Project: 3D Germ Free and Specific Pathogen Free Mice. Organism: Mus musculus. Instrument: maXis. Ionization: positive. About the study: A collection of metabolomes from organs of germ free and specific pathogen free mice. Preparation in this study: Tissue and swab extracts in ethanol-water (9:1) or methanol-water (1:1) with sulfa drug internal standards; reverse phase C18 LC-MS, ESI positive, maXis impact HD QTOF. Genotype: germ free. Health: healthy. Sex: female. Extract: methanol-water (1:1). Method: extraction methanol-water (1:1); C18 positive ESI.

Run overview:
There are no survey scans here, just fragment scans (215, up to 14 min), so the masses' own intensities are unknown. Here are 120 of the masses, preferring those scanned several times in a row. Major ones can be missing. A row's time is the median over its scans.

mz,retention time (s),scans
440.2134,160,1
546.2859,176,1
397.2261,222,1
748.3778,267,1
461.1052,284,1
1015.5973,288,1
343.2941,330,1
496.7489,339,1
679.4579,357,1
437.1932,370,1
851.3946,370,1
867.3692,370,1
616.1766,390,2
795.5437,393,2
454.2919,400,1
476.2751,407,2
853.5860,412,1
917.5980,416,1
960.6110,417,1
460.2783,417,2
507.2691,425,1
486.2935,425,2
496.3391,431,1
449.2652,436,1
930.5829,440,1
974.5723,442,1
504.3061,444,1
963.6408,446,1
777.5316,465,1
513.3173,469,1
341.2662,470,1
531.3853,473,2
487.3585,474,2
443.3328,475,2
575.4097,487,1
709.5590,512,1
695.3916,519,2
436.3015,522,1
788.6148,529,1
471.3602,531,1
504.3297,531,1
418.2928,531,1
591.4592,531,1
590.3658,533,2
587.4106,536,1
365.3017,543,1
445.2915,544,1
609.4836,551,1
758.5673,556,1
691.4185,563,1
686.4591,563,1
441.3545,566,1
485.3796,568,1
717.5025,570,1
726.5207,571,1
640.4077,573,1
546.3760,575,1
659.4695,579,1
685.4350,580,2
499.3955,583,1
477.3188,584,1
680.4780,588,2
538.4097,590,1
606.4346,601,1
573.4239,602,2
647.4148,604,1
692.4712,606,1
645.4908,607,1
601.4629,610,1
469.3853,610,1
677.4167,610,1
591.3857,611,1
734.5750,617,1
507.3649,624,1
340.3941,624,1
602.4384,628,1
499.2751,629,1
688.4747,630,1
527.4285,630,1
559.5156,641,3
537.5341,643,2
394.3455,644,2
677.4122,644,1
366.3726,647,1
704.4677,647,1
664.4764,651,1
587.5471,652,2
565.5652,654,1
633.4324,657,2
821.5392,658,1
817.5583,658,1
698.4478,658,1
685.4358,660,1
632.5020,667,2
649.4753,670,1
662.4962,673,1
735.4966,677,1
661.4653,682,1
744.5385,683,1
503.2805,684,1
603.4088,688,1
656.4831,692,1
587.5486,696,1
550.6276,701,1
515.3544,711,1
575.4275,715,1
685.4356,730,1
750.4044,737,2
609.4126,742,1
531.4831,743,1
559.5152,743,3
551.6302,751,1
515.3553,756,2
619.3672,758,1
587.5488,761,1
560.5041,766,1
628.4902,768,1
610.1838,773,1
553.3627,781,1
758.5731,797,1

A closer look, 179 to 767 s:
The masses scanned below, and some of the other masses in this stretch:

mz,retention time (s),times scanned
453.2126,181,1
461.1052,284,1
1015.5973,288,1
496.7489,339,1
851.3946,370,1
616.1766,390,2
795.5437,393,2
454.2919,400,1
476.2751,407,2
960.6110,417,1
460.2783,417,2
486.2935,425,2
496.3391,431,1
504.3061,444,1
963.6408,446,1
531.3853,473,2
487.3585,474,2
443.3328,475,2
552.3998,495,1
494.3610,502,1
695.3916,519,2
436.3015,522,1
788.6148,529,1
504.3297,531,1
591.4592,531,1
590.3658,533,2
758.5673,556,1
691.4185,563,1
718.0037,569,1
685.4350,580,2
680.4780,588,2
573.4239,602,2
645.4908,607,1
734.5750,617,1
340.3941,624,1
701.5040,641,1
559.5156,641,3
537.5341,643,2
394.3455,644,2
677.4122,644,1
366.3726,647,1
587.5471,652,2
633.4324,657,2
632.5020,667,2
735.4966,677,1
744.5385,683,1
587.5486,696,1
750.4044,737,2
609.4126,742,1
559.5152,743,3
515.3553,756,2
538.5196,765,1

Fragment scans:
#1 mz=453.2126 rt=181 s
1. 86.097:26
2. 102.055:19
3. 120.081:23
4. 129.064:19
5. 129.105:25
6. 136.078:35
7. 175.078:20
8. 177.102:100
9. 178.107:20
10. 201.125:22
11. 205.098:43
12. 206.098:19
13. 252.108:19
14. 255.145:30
C24H29N4O5+; most likely C24H28N4O5 as [M+H]+. No structure assigned.
Assigned peaks: 86.097 C5H12N+; 102.055 C4H8NO2+; 120.081 C8H10N+; 177.102 C10H13N2O+; 205.098 C11H13N2O2+; 255.145 C11H19N4O3+ (loss of C13H10O2)

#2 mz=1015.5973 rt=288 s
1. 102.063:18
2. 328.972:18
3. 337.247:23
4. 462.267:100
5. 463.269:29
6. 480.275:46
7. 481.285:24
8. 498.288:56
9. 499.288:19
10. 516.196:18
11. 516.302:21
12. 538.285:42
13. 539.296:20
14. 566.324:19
No formula scored well. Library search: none.

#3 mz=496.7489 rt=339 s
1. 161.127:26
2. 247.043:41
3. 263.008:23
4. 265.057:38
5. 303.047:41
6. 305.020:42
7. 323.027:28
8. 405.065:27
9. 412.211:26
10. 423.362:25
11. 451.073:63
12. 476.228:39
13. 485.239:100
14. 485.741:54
No formula scored well. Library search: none.

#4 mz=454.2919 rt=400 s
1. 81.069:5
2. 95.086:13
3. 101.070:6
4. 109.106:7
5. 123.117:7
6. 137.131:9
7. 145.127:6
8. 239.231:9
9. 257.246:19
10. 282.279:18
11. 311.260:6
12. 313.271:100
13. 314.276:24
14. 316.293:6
Lipid: LPE 16:0 (C21H44NO7P, [M+H]+).
Assigned peaks: 81.069 C6H9+; 95.086 C7H11+; 123.117 C9H15+; 282.279 C18H36NO+ (loss of C3H9O6P)

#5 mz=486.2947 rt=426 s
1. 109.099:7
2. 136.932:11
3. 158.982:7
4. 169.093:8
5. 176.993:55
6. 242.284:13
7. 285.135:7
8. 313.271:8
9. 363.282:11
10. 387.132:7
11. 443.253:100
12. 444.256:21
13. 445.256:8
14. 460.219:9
The ion is C23H46NNaO6P+.
Assigned peaks: 158.982 C3H5NaO4P+; 176.993 C3H7NaO5P+; 242.284 C16H36N+; 443.253 C21H41NaO6P+ (loss of C2H5N)

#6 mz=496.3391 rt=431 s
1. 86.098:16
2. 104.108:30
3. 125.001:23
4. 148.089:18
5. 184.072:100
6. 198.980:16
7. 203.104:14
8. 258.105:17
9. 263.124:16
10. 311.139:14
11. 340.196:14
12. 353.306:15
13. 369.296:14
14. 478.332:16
lysophosphatidylcholine; LPC 16:0; C24H50NO7P; [M+H]+. The spectrum gives chain length, not branching or attachment site.
Assigned peaks: 125.001 C2H6O4P+; 184.072 C5H15NO4P+; 353.306 C22H41O3+; 478.332 C24H49NO6P+ (loss of H2O)

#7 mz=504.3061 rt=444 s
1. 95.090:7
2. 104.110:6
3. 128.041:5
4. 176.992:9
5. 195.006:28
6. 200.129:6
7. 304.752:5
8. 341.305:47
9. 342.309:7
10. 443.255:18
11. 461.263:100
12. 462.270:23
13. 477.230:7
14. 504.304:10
[M+Na]+ of C23H48NO7P. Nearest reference: LPE 18:0; the fit is partial. Branching and the place of the chain on the backbone are not determined.
Assigned peaks: 176.992 C3H7NaO5P+; 341.305 C21H41O3+ (loss of C2H7NNaO4P); 443.255 C21H41NaO6P+ (loss of C2H7NO); 461.263 C21H43NaO7P+ (loss of C2H5N); 504.304 C23H48NNaO7P+ (precursor)

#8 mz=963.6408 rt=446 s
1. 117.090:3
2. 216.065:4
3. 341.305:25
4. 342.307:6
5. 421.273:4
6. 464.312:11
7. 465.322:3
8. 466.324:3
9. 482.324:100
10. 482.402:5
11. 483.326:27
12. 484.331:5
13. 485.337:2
Appears at about the same time as scan 7, and the two masses fit one molecule, C23H48NO7P, as [M+Na]+ there and [2M+H]+ here. That would make the ion C46H97N2O14P2+.
Assigned peaks: 216.065 C12H10NO3+; 341.305 C21H41O3+; 464.312 C23H47NO6P+

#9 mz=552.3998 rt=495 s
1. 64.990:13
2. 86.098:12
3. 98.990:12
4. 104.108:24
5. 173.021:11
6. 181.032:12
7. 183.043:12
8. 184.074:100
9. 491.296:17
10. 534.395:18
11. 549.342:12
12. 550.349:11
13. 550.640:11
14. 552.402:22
LPC 20:0, C28H58NO7P, [M+H]+; lysophosphatidylcholine by its class-specific fragments.
Assigned peaks: 173.021 C3H10O6P+; 184.074 C5H15NO4P+; 534.395 C28H57NO6P+ (loss of H2O); 552.402 C28H59NO7P+ (precursor)

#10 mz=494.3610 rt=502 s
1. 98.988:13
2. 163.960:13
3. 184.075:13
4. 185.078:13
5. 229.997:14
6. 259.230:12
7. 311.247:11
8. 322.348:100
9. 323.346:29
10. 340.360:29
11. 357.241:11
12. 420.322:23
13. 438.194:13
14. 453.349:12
The ion is C25H53NO6P+.
Assigned peaks: 259.230 C18H29N+•; 322.348 C22H44N+ (loss of C3H9O6P); 357.241 C16H38O6P+ (loss of C9H15N); 420.322 C22H47NO4P+ (loss of C3H6O2)

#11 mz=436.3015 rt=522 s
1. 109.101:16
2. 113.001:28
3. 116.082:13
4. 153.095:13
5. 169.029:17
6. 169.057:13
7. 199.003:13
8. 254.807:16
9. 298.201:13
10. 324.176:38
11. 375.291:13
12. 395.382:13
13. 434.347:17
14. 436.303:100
Small ions: 109.101 C8H13+. No formula scored well. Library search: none.

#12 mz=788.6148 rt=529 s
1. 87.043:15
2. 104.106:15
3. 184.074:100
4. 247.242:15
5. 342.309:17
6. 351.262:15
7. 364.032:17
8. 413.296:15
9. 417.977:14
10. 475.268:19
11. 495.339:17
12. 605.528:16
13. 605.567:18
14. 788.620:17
PC 36:1, C44H86NO8P, [M+H]+; phosphatidylcholine by its class-specific fragments.
Assigned peaks: 184.074 C5H15NO4P+; 247.242 C18H31+; 475.268 C23H42NO7P+•; 605.567 C43H73O+; 788.620 C44H87NO8P+ (precursor)

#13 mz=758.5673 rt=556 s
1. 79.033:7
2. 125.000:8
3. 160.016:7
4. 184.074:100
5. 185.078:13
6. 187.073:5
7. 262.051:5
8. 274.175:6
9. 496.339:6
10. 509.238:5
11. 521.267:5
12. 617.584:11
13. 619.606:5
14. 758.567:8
Lipid: PC 34:2 (C42H80NO8P, [M+H]+).
Assigned peaks: 125.000 C2H6O4P+; 160.016 C5H7NO3P+; 184.074 C5H15NO4P+; 187.073 C5H16O5P+; 496.339 C24H51NO7P+; 617.584 C41H77O3+ (loss of CH4NO5P); 758.567 C42H81NO8P+ (precursor)

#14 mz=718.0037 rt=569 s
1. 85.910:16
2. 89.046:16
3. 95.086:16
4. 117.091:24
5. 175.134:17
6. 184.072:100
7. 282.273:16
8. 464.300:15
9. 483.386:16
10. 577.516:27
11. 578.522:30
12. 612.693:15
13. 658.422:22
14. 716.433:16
Small ions: 95.086 C7H11+. No formula scored well. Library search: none.

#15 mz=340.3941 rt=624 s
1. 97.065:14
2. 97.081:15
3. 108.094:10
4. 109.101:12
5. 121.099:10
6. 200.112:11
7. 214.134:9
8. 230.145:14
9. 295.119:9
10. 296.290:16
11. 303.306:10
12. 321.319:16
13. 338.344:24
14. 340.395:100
Small ions: 109.101 C8H13+, 97.065 C6H9O+. No formula scored well. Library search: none.

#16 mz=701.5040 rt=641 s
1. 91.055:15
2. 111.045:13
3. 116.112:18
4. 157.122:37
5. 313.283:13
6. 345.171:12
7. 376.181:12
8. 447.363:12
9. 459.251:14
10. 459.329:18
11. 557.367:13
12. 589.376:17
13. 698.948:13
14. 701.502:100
Small ions: 111.045 C6H7O2+, 91.055 C7H7+. Commonly read as 91.055 (benzyl or tropylium), though other structures fit. No formula scored well. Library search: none.

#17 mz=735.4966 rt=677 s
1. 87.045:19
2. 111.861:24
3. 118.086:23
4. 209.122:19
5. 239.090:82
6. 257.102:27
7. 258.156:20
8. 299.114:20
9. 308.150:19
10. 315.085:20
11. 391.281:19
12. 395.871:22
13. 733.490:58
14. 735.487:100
Small ions: 118.086 C5H12NO2+, 87.045 C4H7O2+. No formula scored well. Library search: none.

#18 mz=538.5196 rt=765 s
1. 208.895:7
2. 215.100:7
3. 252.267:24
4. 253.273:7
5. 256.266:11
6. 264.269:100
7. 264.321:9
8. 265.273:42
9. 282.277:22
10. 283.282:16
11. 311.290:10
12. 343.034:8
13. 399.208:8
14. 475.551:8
[M+H]+ of Cer 18:1;O2/16:0, C34H67NO3 (rule-based lipid annotation).
Assigned peaks: 252.267 C17H34N+; 264.269 C18H34N+

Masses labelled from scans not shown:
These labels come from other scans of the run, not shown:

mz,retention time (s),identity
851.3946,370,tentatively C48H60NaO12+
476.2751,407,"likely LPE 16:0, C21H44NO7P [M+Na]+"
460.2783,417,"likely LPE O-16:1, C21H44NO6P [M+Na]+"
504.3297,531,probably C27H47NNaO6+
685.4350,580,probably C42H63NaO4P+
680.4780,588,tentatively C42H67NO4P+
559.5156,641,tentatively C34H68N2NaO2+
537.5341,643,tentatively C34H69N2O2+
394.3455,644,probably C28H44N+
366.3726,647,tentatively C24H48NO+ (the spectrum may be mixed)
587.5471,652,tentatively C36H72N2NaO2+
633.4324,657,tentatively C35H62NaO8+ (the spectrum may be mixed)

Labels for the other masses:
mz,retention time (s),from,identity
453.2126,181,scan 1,probably C24H28N4O5 [M+H]+
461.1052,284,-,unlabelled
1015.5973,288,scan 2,unlabelled
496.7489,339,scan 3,unlabelled
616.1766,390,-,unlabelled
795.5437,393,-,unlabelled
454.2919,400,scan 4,"LPE 16:0, C21H44NO7P [M+H]+"
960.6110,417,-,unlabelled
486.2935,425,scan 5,C23H46NNaO6P+
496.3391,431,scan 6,"LPC 16:0, C24H50NO7P [M+H]+"
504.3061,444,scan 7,"tentatively LPE 18:0 or an isomer, C23H48NO7P [M+Na]+"
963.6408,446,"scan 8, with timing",probably [2M+H]+ of the molecule that gives 504.3061 (tentatively LPE 18:0 or an isomer)
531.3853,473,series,"probably a PEG-type polymer or detergent, in a series 44.026 Da apart in neutral mass"
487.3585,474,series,"probably a PEG-type polymer or detergent, in a series 44.026 Da apart in neutral mass"
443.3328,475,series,"probably a PEG-type polymer or detergent, in a series 44.026 Da apart in neutral mass"
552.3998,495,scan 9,"LPC 20:0, C28H58NO7P [M+H]+"
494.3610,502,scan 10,C25H53NO6P+
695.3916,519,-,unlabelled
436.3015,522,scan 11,unlabelled
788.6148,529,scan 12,"PC 36:1, C44H86NO8P [M+H]+"
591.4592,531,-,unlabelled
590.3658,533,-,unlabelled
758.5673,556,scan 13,"PC 34:2, C42H80NO8P [M+H]+"
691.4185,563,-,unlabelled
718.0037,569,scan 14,unlabelled
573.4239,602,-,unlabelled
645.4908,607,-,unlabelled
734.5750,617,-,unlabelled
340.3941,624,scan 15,unlabelled
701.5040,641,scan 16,unlabelled
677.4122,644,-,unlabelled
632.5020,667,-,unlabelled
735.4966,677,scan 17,unlabelled
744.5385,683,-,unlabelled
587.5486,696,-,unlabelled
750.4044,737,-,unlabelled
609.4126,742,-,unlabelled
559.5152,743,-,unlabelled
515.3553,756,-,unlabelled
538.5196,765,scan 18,"Cer 18:1;O2/16:0, C34H67NO3 [M+H]+"

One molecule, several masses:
- At 444 s, 2 masses probably come from one molecule, tentatively LPE 18:0 or an isomer (C23H48NO7P): 504.3061 [M+Na]+ and 963.6408 [2M+H]+.